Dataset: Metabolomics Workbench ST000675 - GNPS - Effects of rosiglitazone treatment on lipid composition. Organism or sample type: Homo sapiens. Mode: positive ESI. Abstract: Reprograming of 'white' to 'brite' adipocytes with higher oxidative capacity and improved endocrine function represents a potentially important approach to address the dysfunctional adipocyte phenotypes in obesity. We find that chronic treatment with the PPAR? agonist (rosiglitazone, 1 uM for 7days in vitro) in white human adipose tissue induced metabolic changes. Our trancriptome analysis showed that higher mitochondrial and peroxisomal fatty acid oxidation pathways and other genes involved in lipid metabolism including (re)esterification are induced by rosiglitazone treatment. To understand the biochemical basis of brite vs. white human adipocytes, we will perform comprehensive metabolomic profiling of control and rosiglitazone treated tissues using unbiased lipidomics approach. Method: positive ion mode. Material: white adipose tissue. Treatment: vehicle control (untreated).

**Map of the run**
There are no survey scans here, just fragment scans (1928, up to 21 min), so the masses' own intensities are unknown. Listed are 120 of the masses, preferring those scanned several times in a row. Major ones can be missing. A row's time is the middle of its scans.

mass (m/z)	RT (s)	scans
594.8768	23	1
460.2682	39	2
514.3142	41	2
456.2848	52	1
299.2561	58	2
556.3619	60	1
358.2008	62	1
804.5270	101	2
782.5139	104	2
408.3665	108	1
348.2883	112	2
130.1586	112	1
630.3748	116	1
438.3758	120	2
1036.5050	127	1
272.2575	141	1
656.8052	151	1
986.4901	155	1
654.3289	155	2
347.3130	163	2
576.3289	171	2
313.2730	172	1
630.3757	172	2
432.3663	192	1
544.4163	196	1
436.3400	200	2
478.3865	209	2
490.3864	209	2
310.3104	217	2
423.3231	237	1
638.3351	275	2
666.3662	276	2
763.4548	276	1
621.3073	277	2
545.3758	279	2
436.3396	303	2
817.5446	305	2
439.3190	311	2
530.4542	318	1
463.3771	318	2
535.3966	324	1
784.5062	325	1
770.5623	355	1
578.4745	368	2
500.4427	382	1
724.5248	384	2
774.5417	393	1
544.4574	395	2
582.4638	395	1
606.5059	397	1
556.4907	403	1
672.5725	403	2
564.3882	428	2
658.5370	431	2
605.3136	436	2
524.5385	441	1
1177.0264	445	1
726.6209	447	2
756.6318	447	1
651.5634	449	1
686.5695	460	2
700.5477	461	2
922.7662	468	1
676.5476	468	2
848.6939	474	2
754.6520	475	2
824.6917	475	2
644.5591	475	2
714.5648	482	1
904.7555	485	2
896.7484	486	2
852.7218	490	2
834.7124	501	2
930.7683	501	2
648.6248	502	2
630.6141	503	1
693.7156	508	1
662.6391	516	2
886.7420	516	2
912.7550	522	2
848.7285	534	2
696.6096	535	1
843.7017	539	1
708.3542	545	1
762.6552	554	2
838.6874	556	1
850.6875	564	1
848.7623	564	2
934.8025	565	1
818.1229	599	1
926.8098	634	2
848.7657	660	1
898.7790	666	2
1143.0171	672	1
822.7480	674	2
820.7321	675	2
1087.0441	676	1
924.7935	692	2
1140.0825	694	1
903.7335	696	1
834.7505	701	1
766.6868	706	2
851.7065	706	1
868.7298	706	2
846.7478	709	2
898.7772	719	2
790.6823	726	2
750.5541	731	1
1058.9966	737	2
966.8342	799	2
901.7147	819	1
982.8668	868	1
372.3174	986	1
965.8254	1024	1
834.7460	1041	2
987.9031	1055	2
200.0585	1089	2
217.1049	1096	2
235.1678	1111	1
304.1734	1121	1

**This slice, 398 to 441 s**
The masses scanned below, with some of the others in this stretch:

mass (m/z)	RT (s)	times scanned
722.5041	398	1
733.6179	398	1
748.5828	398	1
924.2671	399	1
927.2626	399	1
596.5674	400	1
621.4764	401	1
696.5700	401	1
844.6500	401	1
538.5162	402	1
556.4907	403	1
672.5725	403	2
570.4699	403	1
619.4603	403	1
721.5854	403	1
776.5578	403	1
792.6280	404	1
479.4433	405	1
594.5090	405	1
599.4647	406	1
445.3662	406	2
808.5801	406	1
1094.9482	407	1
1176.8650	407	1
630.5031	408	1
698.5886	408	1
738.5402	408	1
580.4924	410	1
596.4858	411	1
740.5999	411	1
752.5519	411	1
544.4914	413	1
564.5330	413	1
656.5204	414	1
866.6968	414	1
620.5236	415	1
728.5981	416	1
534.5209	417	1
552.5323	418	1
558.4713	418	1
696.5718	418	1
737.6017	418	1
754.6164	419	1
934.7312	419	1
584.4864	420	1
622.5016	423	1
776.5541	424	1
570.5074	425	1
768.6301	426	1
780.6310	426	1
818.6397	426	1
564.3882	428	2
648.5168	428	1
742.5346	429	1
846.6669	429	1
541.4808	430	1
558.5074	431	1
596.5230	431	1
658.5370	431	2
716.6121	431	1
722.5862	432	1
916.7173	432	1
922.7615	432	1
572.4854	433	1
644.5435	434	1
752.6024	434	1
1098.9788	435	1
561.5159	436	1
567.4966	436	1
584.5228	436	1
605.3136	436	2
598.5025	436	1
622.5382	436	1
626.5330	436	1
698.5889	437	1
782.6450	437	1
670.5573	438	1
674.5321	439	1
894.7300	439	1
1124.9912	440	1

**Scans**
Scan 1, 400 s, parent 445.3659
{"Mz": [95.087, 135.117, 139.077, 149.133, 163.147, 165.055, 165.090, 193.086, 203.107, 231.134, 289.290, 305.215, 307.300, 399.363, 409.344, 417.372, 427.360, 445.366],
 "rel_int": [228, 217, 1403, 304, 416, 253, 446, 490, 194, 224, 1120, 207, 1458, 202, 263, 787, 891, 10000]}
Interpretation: The ion is C29H49O3+.
Peak formulas, by exact mass:
  95.087 C7H11+
  135.117 C10H15+
  149.133 C11H17+
  165.055 C9H9O3+
  165.090 C10H13O2+
  193.086 C11H13O3+
  203.107 C13H15O2+
  289.290 C21H37+
  307.300 C21H39O+
  399.363 C28H47O+ loss of CH2O2
  409.344 C29H45O+ loss of 2 H2O
  417.372 C28H49O2+ loss of CO
  427.360 C29H47O2+ loss of H2O
  445.366 precursor

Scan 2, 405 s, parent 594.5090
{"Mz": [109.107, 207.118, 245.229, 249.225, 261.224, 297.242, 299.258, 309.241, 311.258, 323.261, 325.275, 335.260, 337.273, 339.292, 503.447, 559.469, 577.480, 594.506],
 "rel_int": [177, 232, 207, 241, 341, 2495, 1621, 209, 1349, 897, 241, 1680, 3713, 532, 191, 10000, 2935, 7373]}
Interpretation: Level 3: DG 33:3 | C36H64O5 | [M+NH4]+. Sum composition; the individual chains are not resolved.
Peak formulas, by exact mass:
  297.242 C18H33O3+
  299.258 C18H35O3+
  311.258 C19H35O3+
  335.260 C21H35O3+
  337.273 C21H37O3+
  339.292 C21H39O3+
  577.480 C36H65O5+ loss of NH3
  594.506 precursor

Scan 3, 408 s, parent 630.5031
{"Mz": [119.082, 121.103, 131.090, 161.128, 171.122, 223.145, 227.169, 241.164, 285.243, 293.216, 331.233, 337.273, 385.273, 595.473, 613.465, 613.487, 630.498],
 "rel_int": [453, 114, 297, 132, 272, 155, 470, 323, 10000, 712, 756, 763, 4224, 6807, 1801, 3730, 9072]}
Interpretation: The fragments point to diacylglycerol: DG 14:0_22:6, C39H64O5, [M+NH4]+. Chain lengths come from the fragments; sn-positions and double-bond positions are open.
Peak formulas, by exact mass:
  285.243 C17H33O3+
  337.273 C21H37O3+
  385.273 C25H37O3+
  595.473 C39H63O4+ loss of H2O + NH3
  613.487 C39H65O5+ loss of NH3

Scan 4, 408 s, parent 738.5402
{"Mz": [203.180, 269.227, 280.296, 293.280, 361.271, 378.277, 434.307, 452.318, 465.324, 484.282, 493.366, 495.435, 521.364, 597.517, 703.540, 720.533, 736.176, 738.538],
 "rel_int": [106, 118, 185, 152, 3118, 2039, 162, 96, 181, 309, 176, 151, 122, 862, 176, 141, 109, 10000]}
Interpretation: The ion is C42H77NO7P+.

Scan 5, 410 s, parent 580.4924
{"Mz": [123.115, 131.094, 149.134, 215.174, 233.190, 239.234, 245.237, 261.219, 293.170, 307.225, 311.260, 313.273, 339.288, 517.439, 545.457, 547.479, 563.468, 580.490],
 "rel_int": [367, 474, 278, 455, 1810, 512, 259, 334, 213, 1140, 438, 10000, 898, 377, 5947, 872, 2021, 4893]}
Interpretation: diacylglycerol; DG 16:0_16:3; C35H62O5; [M+NH4]+.
Peak formulas, by exact mass:
  233.190 C16H25O+
  307.225 C19H31O3+
  313.273 C19H37O3+
  339.288 C21H39O3+
  545.457 C35H61O4+ loss of H2O + NH3
  563.468 C35H63O5+ loss of NH3
  580.490 precursor

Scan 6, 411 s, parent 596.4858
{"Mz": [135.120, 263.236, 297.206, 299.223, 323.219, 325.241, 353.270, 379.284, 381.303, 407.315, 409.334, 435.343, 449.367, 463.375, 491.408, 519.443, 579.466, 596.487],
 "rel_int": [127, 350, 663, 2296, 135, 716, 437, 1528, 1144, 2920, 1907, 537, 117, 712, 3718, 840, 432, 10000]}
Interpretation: Lipid: TG 32:2 (C35H62O6, [M+NH4]+).
Peak formulas, by exact mass:
  263.236 C18H31O+
  297.206 C17H29O4+
  299.223 C17H31O4+
  325.241 C22H31NO+•
  353.270 C21H37O4+
  379.284 C23H39O4+
  407.315 C25H43O4+
  409.334 C25H45O4+
  491.408 C31H55O4+
  519.443 C33H59O4+ loss of C2H7NO2
  579.466 C35H63O6+ loss of NH3
  596.487 precursor

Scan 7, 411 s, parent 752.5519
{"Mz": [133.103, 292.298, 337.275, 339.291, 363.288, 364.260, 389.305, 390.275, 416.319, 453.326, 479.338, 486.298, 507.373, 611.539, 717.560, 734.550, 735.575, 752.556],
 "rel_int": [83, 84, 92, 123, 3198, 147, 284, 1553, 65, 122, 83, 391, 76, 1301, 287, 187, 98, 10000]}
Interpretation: C43H79NO7P+; most likely C43H78NO7P as [M+H]+. No structure assigned.
Peak formulas, by exact mass:
  363.288 C23H39O3+
  364.260 C18H39NO4P+
  389.305 C25H41O3+
  390.275 C20H41NO4P+
  486.298 C25H45NO6P+
  611.539 C41H71O3+
  734.550 C43H77NO6P+ loss of H2O
  752.556 precursor

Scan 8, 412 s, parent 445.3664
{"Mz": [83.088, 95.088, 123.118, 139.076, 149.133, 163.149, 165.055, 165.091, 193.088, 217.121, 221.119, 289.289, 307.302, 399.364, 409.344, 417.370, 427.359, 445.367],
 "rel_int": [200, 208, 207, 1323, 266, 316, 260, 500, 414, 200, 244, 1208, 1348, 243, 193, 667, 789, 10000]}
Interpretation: The ion is C29H49O3+.
Peak formulas, by exact mass:
  123.118 C9H15+
  139.076 C8H11O2+
  149.133 C11H17+
  163.149 C12H19+
  165.055 C9H9O3+
  165.091 C10H13O2+
  217.121 C14H17O2+
  221.119 C13H17O3+
  289.289 C21H37+
  399.364 C28H47O+ loss of CH2O2
  427.359 C29H47O2+ loss of H2O
  445.367 precursor

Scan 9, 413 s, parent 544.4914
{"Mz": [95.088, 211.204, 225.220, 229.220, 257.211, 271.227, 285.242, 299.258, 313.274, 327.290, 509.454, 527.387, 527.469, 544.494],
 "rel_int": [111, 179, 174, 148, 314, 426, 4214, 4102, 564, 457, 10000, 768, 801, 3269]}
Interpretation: diacylglycerol; DG 14:0_15:0; C32H62O5; [M+NH4]+. Branching and the place of the chain on the backbone are not determined.
Peak formulas, by exact mass:
  271.227 C16H31O3+
  285.242 C17H33O3+
  299.258 C18H35O3+
  313.274 C19H37O3+
  327.290 C20H39O3+
  509.454 C32H61O4+ loss of H2O + NH3
  527.469 C32H63O5+ loss of NH3
  544.494 precursor

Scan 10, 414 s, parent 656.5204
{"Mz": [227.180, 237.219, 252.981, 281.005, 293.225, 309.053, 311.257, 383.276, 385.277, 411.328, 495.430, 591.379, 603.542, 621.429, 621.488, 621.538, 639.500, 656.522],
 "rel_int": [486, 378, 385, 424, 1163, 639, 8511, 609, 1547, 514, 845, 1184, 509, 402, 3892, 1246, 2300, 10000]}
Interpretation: diacylglycerol; DG 16:1_22:6; C41H66O5; [M+NH4]+. Double-bond positions are not determined.
Peak formulas, by exact mass:
  227.180 C17H23+
  293.225 C22H29+
  311.257 C19H35O3+
  411.328 C28H43O2+
  621.488 C41H65O4+ loss of H2O + NH3
  639.500 C41H67O5+ loss of NH3
  656.522 precursor

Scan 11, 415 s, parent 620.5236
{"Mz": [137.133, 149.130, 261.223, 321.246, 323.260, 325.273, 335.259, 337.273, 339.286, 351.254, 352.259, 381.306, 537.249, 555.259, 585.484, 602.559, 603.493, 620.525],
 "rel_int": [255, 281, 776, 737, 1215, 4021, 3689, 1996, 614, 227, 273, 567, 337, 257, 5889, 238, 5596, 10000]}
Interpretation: Lipid: DG 35:4 (C38H66O5, [M+NH4]+). Sum composition; the individual chains are not resolved.
Peak formulas, by exact mass:
  137.133 C10H17+
  261.223 C18H29O+
  321.246 C23H31N+•
  323.260 C20H35O3+
  325.273 C20H37O3+
  335.259 C21H35O3+
  337.273 C21H37O3+
  620.525 precursor

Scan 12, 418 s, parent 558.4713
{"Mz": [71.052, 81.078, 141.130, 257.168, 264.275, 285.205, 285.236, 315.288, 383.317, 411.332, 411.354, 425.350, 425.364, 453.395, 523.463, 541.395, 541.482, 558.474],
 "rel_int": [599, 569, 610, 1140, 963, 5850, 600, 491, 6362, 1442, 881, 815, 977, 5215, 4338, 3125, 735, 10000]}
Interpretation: Tentative composition C32H64NO6+.
Peak formulas, by exact mass:
  285.205 C16H29O4+
  315.288 C19H39O3+
  383.317 C23H43O4+
  425.364 C26H49O4+
  453.395 C28H53O4+
  558.474 precursor

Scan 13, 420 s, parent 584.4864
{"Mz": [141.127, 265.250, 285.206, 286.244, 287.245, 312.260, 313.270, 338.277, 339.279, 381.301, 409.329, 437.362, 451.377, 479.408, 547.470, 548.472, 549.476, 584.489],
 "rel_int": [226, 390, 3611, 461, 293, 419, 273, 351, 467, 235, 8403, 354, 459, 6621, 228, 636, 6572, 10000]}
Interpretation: Tentative composition C34H66NO6+. Class: Glycerolipids.
Peak formulas, by exact mass:
  285.206 C16H29O4+
  409.329 C25H45O4+
  437.362 C27H49O4+
  451.377 C28H51O4+
  479.408 C30H55O4+
  549.476 C34H63NO4+•
  584.489 precursor

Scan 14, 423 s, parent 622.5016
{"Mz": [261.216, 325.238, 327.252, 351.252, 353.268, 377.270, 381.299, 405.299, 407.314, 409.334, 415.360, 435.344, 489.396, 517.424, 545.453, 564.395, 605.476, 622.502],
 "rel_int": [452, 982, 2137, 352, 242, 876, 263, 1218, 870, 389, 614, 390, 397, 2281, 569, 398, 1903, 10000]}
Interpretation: Level 3: TG 34:3 | C37H64O6 | [M+NH4]+.
Peak formulas, by exact mass:
  325.238 C19H33O4+
  327.252 C19H35O4+
  351.252 C21H35O4+
  353.268 C21H37O4+
  377.270 C23H37O4+
  381.299 C23H41O4+
  405.299 C25H41O4+
  407.314 C25H43O4+
  409.334 C25H45O4+
  415.360 C28H47O2+
  489.396 C31H53O4+
  517.424 C33H57O4+
  545.453 C35H61O4+ loss of C2H7NO2
  605.476 C37H65O6+ loss of NH3
  622.502 precursor

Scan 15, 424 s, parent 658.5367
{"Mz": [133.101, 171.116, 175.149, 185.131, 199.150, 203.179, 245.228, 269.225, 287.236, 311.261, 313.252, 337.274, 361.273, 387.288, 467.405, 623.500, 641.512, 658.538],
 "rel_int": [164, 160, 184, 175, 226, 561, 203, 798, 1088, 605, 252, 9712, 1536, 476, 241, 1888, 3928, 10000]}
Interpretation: diacylglycerol; DG 18:2_20:4; C41H68O5; [M+NH4]+.
Peak formulas, by exact mass:
  203.179 C15H23+
  269.225 C20H29+
  287.236 C20H31O+
  337.274 C21H37O3+
  361.273 C23H37O3+
  387.288 C25H39O3+
  641.512 C41H69O5+ loss of NH3
  658.538 precursor

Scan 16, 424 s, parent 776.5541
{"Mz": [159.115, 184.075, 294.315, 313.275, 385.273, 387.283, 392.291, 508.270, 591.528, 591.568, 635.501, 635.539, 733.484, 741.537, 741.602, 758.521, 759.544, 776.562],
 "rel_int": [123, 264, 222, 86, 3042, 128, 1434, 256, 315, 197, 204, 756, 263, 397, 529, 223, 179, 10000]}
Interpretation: The ion is C45H79NO7P+. Class: Glycerophospholipids.
Peak formulas, by exact mass:
  184.075 C12H10NO+
  294.315 C20H40N+
  392.291 C20H43NO4P+
  591.568 C39H75O3+
  635.539 C43H71O3+
  776.562 precursor

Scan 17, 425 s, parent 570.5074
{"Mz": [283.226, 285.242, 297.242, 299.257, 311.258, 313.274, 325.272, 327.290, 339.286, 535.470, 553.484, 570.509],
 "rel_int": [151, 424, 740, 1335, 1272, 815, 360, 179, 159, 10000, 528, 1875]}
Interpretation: C34H68NO5+; most likely C34H64O5 as [M+NH4]+. No structure assigned. Class: Glycerolipids.
Peak formulas, by exact mass:
  285.242 C17H33O3+
  297.242 C18H33O3+
  299.257 C18H35O3+
  311.258 C19H35O3+
  313.274 C19H37O3+
  535.470 C34H63O4+ loss of H2O + NH3
  553.484 C34H65O5+ loss of NH3
  570.509 precursor

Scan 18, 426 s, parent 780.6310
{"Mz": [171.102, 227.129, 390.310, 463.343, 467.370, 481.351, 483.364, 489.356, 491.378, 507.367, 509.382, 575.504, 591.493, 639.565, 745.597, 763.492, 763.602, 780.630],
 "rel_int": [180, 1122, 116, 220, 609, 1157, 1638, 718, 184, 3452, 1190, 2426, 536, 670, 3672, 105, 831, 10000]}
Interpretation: Tentative composition C46H86NO8+.
Peak formulas, by exact mass:
  171.102 C9H15O3+
  227.129 C12H19O4+
  463.343 C28H47O5+
  481.351 C28H49O6+
  507.367 C30H51O6+
  509.382 C30H53O6+
  575.504 C37H67O4+
  745.597 C46H81O7+ loss of H2O + NH3
  780.630 precursor

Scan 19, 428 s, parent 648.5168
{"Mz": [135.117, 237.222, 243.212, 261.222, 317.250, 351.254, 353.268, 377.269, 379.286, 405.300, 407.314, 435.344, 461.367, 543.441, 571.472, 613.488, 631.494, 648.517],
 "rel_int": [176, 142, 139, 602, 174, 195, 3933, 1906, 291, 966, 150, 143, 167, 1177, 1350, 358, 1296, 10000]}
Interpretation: C39H70NO6+; most likely C39H66O6 as [M+NH4]+. No structure assigned.
Peak formulas, by exact mass:
  135.117 C10H15+
  261.222 C18H29O+
  351.254 C21H35O4+
  353.268 C21H37O4+
  377.269 C23H37O4+
  379.286 C23H39O4+
  405.300 C25H41O4+
  543.441 C35H59O4+
  571.472 C37H63O4+ loss of C2H7NO2
  631.494 C39H67O6+ loss of NH3
  648.517 precursor

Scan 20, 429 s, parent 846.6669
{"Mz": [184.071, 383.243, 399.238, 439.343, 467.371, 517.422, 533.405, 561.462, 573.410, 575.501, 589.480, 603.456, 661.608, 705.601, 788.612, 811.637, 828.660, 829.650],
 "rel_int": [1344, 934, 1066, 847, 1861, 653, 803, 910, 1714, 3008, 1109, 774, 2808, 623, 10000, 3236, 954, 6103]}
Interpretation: Mass differences fit NH3 to 829.650, H2O + NH3 to 811.637.

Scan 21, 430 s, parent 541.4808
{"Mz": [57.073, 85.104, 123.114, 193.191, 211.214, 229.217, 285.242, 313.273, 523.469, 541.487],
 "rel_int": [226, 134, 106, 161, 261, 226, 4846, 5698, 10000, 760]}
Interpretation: The ion is C33H65O5+. Another ion of the same compound would help confirm this.
Peak formulas, by exact mass:
  285.242 C17H33O3+
  313.273 C19H37O3+
  541.487 precursor

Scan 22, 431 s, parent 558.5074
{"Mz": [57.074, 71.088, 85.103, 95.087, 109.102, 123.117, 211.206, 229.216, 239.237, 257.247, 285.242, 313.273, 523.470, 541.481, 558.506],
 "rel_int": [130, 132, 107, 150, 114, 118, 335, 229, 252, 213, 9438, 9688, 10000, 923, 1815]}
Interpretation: The fragments point to diacylglycerol: DG 14:0_16:0, C33H64O5, [M+NH4]+. The spectrum gives chain length, not branching or attachment site.
Peak formulas, by exact mass:
  285.242 C17H33O3+
  313.273 C19H37O3+
  523.470 C33H63O4+ loss of H2O + NH3
  541.481 C33H65O5+ loss of NH3
  558.506 precursor

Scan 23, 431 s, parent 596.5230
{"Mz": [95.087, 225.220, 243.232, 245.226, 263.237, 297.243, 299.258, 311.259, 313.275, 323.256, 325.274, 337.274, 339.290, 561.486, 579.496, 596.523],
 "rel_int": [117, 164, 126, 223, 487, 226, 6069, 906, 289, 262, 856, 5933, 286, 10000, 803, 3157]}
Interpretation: Fragments are those of a diacylglycerol. Mass fits DG 15:0_18:2, C36H66O5, as [M+NH4]+.
Peak formulas, by exact mass:
  263.237 C18H31O+
  299.258 C18H35O3+
  311.259 C19H35O3+
  325.274 C20H37O3+
  337.274 C21H37O3+
  561.486 C36H65O4+ loss of H2O + NH3
  579.496 C36H67O5+ loss of NH3
  596.523 precursor

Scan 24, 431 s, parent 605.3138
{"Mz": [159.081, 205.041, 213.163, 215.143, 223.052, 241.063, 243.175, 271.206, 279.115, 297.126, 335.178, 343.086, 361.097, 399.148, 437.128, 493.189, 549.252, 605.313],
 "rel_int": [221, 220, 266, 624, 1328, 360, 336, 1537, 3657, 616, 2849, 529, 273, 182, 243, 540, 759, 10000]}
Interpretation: C33H50O6P2, [M+H]+: Bis (2,4-di-tert-butylphenyl) pentaerythritol diphosphite or an isomer (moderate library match). c1(OP2OCC3(CO2)COP(Oc2ccc(C(C)(C)C)cc2C(C)(C)C)OC3)ccc(C(C)(C)C)cc1C(C)(C)C.
Peak formulas, by exact mass:
  159.081 C11H11O+
  213.163 C16H21+
  215.143 C15H19O+
  223.052 C11H12O3P+
  243.175 C17H23O+
  271.206 C19H27O+
  279.115 C15H20O3P+
  335.178 C19H28O3P+
  605.313 precursor

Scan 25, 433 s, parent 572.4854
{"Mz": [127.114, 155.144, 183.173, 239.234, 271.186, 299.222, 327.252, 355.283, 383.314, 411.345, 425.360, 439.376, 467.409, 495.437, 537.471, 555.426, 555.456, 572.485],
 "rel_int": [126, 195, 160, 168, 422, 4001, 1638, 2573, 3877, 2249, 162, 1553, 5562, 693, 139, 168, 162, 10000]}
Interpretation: triacylglycerol; TG 30:0; C33H62O6; [M+NH4]+.
Peak formulas, by exact mass:
  299.222 C17H31O4+
  327.252 C19H35O4+
  355.283 C21H39O4+
  383.314 C23H43O4+
  411.345 C25H47O4+
  439.376 C27H51O4+
  467.409 C29H55O4+
  572.485 precursor

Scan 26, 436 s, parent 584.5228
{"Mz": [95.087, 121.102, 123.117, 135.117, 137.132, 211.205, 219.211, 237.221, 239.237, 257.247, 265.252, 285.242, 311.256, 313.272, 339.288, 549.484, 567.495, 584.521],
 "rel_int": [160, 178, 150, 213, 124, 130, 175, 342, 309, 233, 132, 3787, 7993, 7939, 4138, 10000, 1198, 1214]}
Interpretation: Lipid: DG 32:1 (C35H66O5, [M+NH4]+).
Peak formulas, by exact mass:
  285.242 C17H33O3+
  311.256 C19H35O3+
  339.288 C21H39O3+
  567.495 C35H67O5+ loss of NH3
  584.521 precursor

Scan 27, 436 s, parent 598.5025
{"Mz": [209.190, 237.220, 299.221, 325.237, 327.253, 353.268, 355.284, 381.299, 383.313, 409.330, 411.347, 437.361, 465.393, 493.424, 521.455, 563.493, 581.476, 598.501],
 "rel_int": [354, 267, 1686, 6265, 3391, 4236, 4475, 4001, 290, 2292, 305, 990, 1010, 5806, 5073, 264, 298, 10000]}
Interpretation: [M+NH4]+ of TG 32:1, C35H64O6 (rule-based lipid annotation).
Peak formulas, by exact mass:
  209.190 C14H25O+
  237.220 C16H29O+
  299.221 C17H31O4+
  325.237 C19H33O4+
  327.253 C19H35O4+
  353.268 C21H37O4+
  355.284 C21H39O4+
  381.299 C23H41O4+
  383.313 C23H43O4+
  409.330 C25H45O4+
  411.347 C25H47O4+
  437.361 C27H49O4+
  465.393 C29H53O4+
  493.424 C31H57O4+
  521.455 C33H61O4+ loss of C2H7NO2
  581.476 C35H65O6+ loss of NH3
  598.501 precursor

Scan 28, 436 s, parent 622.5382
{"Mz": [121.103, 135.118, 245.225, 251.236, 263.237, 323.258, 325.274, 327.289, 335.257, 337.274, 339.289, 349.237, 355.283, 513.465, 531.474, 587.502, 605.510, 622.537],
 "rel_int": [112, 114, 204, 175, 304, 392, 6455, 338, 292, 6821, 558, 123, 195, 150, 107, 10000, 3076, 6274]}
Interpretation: Level 3: DG 17:1_18:2 | C38H68O5 | [M+NH4]+.
Peak formulas, by exact mass:
  325.274 C20H37O3+
  337.274 C21H37O3+
  339.289 C21H39O3+
  587.502 C38H67O4+ loss of H2O + NH3
  622.537 precursor

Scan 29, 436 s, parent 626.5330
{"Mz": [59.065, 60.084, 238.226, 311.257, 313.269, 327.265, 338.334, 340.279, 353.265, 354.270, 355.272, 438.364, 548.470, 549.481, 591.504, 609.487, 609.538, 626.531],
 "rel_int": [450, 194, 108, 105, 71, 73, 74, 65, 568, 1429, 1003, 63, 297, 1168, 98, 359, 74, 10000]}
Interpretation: Tentative composition C37H72NO6+. Another ion of the same compound would help confirm this.

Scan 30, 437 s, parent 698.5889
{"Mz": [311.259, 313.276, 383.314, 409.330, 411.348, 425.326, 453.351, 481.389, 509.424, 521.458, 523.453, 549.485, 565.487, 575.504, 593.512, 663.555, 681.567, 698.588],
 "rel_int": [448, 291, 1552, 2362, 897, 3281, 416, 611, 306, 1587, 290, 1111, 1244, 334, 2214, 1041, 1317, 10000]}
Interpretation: Mass differences fit NH3 to 681.567, H2O + NH3 to 663.555.

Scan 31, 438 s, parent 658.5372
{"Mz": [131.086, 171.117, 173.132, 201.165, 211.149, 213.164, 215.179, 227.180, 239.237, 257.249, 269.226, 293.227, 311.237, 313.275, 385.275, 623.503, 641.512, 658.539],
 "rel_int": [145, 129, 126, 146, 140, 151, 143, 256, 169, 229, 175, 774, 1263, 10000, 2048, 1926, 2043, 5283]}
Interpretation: Fragments are those of a diacylglycerol. Mass fits DG 16:0_22:6, C41H68O5, as [M+NH4]+.
Peak formulas, by exact mass:
  293.227 C22H29+
  311.237 C22H31O+
  313.275 C19H37O3+
  385.275 C25H37O3+
  623.503 C41H67O4+ loss of H2O + NH3
  641.512 C41H69O5+ loss of NH3
  658.539 precursor

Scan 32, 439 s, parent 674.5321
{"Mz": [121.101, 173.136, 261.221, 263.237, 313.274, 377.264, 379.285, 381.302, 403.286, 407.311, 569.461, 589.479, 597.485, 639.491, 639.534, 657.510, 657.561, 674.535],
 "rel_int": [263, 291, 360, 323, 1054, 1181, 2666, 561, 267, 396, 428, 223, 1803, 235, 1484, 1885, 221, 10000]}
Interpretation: Lipid: TG 38:5 (C41H68O6, [M+NH4]+). Only the total of carbons and double bonds is known.
Peak formulas, by exact mass:
  121.101 C9H13+
  261.221 C18H29O+
  263.237 C18H31O+
  313.274 C19H37O3+
  379.285 C23H39O4+
  381.302 C23H41O4+
  403.286 C25H39O4+
  569.461 C40H59NO+•
  597.485 C39H65O4+ loss of C2H7NO2
  657.510 C41H69O6+ loss of NH3
  674.535 precursor

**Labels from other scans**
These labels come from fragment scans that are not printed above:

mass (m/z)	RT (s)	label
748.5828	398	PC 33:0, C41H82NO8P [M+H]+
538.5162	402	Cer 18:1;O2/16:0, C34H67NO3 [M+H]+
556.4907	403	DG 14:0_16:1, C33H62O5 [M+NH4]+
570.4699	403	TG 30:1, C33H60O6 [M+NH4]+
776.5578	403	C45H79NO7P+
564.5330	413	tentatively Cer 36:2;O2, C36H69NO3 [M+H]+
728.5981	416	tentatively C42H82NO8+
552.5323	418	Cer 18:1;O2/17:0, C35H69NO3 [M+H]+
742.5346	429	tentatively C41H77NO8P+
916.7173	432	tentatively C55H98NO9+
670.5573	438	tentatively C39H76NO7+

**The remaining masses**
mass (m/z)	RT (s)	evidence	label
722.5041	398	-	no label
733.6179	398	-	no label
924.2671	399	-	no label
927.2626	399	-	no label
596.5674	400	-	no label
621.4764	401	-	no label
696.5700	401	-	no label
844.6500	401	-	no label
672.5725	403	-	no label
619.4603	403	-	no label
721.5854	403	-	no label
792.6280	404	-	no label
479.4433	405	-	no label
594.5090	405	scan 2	DG 33:3, C36H64O5 [M+NH4]+
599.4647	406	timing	probably [M+Na]+ of the molecule that gives 594.5090 (DG 33:3)
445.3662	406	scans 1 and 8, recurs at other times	C29H49O3+ (perhaps background, or a peak's tail)
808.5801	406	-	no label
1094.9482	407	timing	probably [2M+NH4]+ of the molecule that gives 556.4907 (DG 14:0_16:1)
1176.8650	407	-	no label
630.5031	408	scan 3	DG 14:0_22:6, C39H64O5 [M+NH4]+
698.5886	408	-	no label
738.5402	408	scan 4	probably C42H77NO7P+
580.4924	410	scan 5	DG 16:0_16:3, C35H62O5 [M+NH4]+
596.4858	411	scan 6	TG 32:2, C35H62O6 [M+NH4]+
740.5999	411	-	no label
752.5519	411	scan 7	probably C43H78NO7P [M+H]+
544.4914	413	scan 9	DG 14:0_15:0, C32H62O5 [M+NH4]+
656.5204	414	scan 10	DG 16:1_22:6, C41H66O5 [M+NH4]+
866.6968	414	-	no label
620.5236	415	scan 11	DG 35:4, C38H66O5 [M+NH4]+
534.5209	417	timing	probably [M+H-H2O]+ of the molecule that gives 552.5323 (Cer 18:1;O2/17:0)
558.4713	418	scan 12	tentatively C32H64NO6+
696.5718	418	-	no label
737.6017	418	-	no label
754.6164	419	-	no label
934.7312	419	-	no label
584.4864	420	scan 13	tentatively C34H66NO6+
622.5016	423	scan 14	TG 34:3, C37H64O6 [M+NH4]+
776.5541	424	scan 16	C45H79NO7P+
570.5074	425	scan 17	probably C34H64O5 [M+NH4]+
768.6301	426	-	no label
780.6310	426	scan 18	tentatively C46H86NO8+
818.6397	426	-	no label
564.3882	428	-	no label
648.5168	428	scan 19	probably C39H66O6 [M+NH4]+
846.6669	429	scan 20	no label
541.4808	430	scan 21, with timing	probably [M+H]+ of the molecule that gives 558.5074 (DG 14:0_16:0)
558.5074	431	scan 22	DG 14:0_16:0, C33H64O5 [M+NH4]+
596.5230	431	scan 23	DG 15:0_18:2, C36H66O5 [M+NH4]+
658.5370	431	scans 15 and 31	DG 18:2_20:4, C41H68O5 [M+NH4]+
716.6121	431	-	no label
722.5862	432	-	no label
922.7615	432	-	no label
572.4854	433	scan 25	TG 30:0, C33H62O6 [M+NH4]+
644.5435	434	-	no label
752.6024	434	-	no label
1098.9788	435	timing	probably [2M+NH4]+ of the molecule that gives 558.5074 (DG 14:0_16:0)
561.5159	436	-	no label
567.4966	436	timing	probably [M+H]+ of the molecule that gives 584.5228 (DG 32:1)
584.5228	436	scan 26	DG 32:1, C35H66O5 [M+NH4]+
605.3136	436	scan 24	tentatively Bis (2,4-di-tert-butylphenyl) pentaerythritol diphosphite or an isomer, C33H50O6P2 [M+H]+, usually a lab contaminant
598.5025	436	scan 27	TG 32:1, C35H64O6 [M+NH4]+
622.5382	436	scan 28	DG 17:1_18:2, C38H68O5 [M+NH4]+
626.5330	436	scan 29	tentatively C37H72NO6+
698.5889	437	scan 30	no label
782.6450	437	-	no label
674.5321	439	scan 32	TG 38:5, C41H68O6 [M+NH4]+
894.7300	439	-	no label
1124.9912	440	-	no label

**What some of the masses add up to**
- At 403 s, 2 masses probably come from one molecule, DG 14:0_16:1 (C33H62O5): 556.4907 [M+NH4]+ and 1094.9482 [2M+NH4]+.
- At 405 s, 2 masses probably come from one molecule, DG 33:3 (C36H64O5): 594.5090 [M+NH4]+ and 599.4647 [M+Na]+.
- At 418 s, 2 masses probably come from one molecule, Cer 18:1;O2/17:0 (C35H69NO3): 552.5323 [M+H]+ and 534.5209 [M+H-H2O]+.
- At 431 s, 3 masses probably come from one molecule, DG 14:0_16:0 (C33H64O5): 558.5074 [M+NH4]+, 541.4808 [M+H]+ and 1098.9788 [2M+NH4]+.
- At 436 s, 2 masses probably come from one molecule, DG 32:1 (C35H66O5): 584.5228 [M+NH4]+ and 567.4966 [M+H]+.